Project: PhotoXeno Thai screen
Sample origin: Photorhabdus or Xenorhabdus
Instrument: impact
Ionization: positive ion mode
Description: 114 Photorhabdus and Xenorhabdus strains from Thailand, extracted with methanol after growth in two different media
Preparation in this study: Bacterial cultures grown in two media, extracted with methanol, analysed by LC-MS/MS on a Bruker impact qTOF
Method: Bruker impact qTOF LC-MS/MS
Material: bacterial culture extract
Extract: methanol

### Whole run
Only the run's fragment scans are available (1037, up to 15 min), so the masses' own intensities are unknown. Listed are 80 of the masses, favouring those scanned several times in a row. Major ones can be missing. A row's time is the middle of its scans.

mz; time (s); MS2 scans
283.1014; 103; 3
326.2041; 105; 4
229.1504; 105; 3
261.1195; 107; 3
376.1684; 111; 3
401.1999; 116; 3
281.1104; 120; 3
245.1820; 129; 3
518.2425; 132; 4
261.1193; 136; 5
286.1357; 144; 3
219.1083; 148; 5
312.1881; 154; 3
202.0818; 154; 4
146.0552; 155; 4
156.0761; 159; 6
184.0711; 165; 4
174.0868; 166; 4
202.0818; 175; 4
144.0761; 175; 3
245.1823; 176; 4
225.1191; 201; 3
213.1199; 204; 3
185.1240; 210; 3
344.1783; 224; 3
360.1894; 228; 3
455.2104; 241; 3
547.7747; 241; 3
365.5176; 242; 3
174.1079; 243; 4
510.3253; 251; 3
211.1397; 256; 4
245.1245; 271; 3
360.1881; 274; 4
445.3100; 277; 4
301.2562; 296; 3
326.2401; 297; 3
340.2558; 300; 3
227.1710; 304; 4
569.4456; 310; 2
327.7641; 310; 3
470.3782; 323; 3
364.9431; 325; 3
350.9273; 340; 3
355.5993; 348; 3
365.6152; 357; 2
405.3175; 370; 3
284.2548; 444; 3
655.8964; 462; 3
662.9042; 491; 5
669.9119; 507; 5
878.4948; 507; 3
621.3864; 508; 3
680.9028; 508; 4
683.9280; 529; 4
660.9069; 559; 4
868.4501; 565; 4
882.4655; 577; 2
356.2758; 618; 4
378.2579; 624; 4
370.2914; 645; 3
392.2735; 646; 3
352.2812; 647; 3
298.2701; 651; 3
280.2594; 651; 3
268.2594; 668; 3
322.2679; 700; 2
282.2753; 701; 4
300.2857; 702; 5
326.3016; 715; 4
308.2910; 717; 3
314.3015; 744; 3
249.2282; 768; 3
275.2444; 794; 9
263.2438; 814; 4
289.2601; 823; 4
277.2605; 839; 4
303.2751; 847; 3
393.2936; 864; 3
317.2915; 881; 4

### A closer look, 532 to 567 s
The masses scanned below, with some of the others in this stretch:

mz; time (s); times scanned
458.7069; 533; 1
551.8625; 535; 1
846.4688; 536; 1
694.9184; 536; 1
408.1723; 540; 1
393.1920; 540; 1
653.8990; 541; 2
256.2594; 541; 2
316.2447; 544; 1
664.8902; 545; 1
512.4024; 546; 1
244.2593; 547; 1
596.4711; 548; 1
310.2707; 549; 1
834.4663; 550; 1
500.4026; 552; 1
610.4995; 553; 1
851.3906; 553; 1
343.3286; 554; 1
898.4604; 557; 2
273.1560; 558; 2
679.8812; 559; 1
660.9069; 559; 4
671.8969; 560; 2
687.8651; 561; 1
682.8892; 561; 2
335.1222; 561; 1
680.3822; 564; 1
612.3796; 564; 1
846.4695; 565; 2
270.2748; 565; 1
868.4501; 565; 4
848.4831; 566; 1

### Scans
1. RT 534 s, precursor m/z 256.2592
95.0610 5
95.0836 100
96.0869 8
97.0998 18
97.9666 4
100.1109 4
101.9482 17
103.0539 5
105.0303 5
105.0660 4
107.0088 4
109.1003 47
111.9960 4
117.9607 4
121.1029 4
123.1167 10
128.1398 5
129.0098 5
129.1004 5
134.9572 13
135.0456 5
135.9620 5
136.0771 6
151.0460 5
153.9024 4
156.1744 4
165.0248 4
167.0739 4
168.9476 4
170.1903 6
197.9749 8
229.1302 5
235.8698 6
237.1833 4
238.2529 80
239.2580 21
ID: Tentative composition C16H34NO+. This ion alone may not settle the call.
Peaks: m/z 95.0836 C7H11+ | m/z 97.0998 C7H13+ | m/z 100.1109 C6H14N+ | m/z 109.1003 C8H13+ | m/z 123.1167 C9H15+ | m/z 156.1744 C10H22N+ | m/z 170.1903 C11H24N+ (loss of C5H10O) | m/z 238.2529 C16H32N+ (loss of H2O)

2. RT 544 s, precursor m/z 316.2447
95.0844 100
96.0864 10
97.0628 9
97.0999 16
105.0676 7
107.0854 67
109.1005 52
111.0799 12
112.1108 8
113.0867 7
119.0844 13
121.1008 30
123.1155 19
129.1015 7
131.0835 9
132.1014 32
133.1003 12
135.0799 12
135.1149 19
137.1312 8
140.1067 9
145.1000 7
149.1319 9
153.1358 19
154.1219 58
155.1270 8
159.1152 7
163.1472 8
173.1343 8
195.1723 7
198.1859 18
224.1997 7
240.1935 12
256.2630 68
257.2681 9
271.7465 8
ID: Tentative composition C17H34NO4+.
Peaks: m/z 95.0844 C7H11+ | m/z 97.0628 C6H9O+ | m/z 97.0999 C7H13+ | m/z 105.0676 C8H9+ | m/z 107.0854 C8H11+ | m/z 109.1005 C8H13+ | m/z 111.0799 C7H11O+ | m/z 112.1108 C7H14N+ | m/z 119.0844 C9H11+ | m/z 121.1008 C9H13+ | m/z 123.1155 C9H15+ | m/z 131.0835 C10H11+ | m/z 132.1014 C6H14NO2+ | m/z 133.1003 C10H13+ | m/z 135.0799 C9H11O+ | m/z 135.1149 C10H15+ | m/z 137.1312 C10H17+ | m/z 140.1067 C8H14NO+ | m/z 145.1000 C11H13+ | m/z 149.1319 C11H17+ | m/z 154.1219 C9H16NO+ | m/z 159.1152 C12H15+ | m/z 163.1472 C12H19+ | m/z 195.1723 C13H23O+ | m/z 198.1859 C12H24NO+ | m/z 224.1997 C14H26NO+ (loss of C3H8O3) | m/z 240.1935 C14H26NO2+ (loss of C3H8O2)

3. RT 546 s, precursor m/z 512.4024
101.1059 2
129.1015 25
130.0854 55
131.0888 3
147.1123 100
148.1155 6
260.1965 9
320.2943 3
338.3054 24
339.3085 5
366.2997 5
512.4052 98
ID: Ion C28H54N3O5+, likely [M+H]+ of C28H53N3O5; structure open.
Peaks: m/z 130.0854 C6H12NO2+ | m/z 147.1123 C6H15N2O2+ | m/z 338.3054 C21H40NO2+ | m/z 366.2997 C22H40NO3+ | m/z 512.4052 precursor

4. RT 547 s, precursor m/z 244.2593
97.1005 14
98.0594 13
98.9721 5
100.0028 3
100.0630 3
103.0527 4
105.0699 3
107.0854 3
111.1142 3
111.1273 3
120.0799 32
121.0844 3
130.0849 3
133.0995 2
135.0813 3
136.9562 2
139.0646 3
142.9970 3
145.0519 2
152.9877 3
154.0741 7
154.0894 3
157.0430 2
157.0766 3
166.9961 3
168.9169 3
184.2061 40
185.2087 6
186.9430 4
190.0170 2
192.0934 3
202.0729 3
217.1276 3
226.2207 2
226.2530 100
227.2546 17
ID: Ion C15H34NO+, likely [M+H]+ of C15H33NO; structure open. A better scan would help confirm this.
Peaks: m/z 97.1005 C7H13+ | m/z 184.2061 C12H26N+ (loss of C3H8O) | m/z 226.2530 C15H32N+ (loss of H2O)

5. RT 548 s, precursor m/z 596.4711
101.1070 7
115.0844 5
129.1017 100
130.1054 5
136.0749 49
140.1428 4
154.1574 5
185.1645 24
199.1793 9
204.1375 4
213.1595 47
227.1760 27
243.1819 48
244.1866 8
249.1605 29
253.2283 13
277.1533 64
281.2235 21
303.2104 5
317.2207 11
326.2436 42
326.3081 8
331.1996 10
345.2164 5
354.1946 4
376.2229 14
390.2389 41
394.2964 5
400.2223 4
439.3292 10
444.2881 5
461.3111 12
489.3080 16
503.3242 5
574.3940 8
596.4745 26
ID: By mass alone: 115.0844 C5H11N2O+, 101.1070 C5H13N2+.

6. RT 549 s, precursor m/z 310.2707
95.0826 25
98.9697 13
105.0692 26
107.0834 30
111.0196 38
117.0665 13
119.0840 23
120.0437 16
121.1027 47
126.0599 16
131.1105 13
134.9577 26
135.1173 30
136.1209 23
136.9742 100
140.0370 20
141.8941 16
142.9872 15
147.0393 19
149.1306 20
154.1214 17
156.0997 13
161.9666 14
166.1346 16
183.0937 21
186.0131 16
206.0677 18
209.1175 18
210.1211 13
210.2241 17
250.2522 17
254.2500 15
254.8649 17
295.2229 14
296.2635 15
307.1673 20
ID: The ion is C19H36NO2+. A better scan would help confirm this. Some main peaks are unassigned, so the spectrum may be mixed.

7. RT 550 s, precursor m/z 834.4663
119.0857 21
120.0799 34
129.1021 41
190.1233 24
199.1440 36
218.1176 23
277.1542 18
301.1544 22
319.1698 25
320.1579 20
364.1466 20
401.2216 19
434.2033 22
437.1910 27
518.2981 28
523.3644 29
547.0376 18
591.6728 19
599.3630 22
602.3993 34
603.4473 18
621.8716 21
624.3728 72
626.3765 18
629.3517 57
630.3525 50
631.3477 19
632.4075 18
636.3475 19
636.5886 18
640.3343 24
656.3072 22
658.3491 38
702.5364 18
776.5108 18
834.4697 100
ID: Ion C42H65N7NaO9+, likely [M+Na]+ of C42H65N7O9; structure open. This ion alone may not settle the call.
Peaks: m/z 119.0857 C9H11+ | m/z 120.0799 C8H10N+ | m/z 190.1233 C12H16NO+ | m/z 218.1176 C13H16NO2+ | m/z 834.4697 precursor

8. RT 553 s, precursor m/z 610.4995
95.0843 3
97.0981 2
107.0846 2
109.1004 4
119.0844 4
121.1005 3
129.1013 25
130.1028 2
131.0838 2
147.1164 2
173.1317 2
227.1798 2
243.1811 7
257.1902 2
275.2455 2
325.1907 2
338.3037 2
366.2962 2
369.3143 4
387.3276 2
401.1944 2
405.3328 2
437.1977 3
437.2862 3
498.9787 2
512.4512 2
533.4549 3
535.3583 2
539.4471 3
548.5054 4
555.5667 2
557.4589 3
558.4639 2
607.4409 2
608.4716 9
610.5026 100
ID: Tentative composition C36H68NO6+.

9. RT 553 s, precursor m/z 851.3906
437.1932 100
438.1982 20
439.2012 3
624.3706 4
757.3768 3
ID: Tentative composition C48H60NaO12+.

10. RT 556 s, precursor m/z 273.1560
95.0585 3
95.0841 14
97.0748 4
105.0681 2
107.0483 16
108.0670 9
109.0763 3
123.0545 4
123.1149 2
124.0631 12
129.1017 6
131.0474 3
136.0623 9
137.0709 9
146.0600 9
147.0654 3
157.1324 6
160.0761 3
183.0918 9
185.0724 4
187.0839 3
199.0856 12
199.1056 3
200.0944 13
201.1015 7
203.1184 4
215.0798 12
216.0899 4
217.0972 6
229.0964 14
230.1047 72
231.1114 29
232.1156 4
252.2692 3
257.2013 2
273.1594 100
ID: Precursor loses C3H6 to 231.1114. Formula candidates: C16H21N2O2+, score 0.28.

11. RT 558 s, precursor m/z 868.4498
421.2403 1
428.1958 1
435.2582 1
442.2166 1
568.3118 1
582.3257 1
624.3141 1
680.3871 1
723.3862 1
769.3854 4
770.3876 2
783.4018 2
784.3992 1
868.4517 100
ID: Ion C45H63N7NaO9+, likely [M+Na]+ of C45H63N7O9; structure open. A better scan would help confirm this.

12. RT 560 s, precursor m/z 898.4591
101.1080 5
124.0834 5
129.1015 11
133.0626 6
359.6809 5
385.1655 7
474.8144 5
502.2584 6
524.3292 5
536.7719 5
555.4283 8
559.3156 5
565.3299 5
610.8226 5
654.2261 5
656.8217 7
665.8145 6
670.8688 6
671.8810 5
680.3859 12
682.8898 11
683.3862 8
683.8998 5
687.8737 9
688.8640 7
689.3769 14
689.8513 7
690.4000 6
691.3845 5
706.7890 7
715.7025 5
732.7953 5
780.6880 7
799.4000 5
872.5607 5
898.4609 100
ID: Tentative composition C46H65N7NaO10+. This ion alone may not settle the call.

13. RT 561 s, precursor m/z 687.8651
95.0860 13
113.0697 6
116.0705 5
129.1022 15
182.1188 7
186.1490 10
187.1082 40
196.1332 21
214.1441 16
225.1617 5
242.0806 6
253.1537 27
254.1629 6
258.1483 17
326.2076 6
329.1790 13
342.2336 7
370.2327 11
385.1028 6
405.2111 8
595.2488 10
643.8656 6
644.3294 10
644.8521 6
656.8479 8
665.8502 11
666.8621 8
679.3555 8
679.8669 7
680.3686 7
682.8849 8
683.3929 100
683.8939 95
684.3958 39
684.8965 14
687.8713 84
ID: By mass alone: 116.0705 C5H10NO2+, 95.0860 C7H11+.

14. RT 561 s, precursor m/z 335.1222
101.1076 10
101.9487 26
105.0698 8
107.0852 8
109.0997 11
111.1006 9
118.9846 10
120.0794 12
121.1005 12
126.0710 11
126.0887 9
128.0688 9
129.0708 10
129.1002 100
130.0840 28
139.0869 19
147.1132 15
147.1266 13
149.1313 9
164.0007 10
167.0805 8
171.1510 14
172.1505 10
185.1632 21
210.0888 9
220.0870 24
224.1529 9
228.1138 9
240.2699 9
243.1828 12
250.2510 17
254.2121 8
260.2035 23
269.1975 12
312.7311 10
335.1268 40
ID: Ion C16H19N2O6+, likely [M+H]+ of C16H18N2O6; structure open. A better scan would help confirm this.
Peaks: m/z 101.1076 C5H13N2+ | m/z 105.0698 C8H9+ | m/z 107.0852 C8H11+ | m/z 109.0997 C8H13+ | m/z 120.0794 C8H10N+ | m/z 121.1005 C9H13+ | m/z 126.0887 C7H12NO+ | m/z 128.0688 C6H10NO2+ | m/z 129.0708 C10H9+ | m/z 130.0840 C6H12NO2+ | m/z 139.0869 C7H11N2O+ | m/z 167.0805 C8H11N2O2+ | m/z 210.0888 C14H12NO+
Chance of each structure for C16H18N2O6 [M+H]+: 0.35 Succinimidyl 4-(N-maleimidomethyl)cyclohexane-1-carboxylate, O=C(ON1C(=O)CCC1=O)C1CCC(CN2C(=O)C=CC2=O)CC1 | 0.65 other

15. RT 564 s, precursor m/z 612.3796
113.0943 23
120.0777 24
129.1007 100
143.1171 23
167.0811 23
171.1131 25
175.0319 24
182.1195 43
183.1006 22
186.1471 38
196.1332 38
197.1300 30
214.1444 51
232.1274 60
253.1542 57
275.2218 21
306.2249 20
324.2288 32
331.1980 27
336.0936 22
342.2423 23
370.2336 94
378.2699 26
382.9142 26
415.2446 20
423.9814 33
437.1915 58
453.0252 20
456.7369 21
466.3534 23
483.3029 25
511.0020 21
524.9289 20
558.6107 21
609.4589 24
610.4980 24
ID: Unassigned.

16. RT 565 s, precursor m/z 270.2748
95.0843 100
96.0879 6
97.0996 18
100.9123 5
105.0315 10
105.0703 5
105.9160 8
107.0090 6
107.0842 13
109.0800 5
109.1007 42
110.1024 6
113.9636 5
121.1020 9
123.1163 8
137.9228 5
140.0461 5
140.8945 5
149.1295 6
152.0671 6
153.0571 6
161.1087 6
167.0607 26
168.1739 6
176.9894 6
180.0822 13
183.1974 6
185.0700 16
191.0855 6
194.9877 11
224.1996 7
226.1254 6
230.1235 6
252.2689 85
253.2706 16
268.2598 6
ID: Tentative composition C17H36NO+.
Peaks: m/z 95.0843 C7H11+ | m/z 97.0996 C7H13+ | m/z 107.0842 C8H11+ | m/z 109.1007 C8H13+ | m/z 121.1020 C9H13+ | m/z 123.1163 C9H15+ | m/z 168.1739 C11H22N+ | m/z 252.2689 C17H34N+ (loss of H2O)

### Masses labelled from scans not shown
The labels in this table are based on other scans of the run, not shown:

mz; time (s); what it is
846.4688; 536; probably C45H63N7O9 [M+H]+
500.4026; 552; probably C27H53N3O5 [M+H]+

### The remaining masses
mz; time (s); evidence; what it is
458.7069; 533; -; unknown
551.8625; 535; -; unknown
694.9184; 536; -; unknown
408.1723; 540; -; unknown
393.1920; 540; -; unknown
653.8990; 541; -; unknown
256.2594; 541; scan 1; tentatively C16H34NO+
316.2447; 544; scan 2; tentatively C17H34NO4+
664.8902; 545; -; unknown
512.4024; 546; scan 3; probably C28H53N3O5 [M+H]+
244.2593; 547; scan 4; probably C15H33NO [M+H]+
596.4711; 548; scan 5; unknown
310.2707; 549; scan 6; probably C19H36NO2+ (the spectrum may be mixed)
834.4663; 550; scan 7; probably C42H65N7O9 [M+Na]+
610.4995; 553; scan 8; tentatively C36H68NO6+
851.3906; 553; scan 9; tentatively C48H60NaO12+
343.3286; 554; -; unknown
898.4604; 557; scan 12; tentatively C46H65N7NaO10+
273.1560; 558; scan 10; unknown
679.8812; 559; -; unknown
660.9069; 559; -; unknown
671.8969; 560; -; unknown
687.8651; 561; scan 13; unknown
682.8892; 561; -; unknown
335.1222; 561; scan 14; probably C16H18N2O6 [M+H]+
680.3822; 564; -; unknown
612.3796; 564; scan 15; unknown
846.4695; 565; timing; probably [M+H]+ of the molecule that gives 868.4501 (C45H63N7O9)
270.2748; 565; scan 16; tentatively C17H36NO+
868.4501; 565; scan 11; probably C45H63N7O9 [M+Na]+
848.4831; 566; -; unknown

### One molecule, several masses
- At 565 s, 2 masses probably come from one molecule, C45H63N7O9: 868.4501 [M+Na]+ and 846.4695 [M+H]+.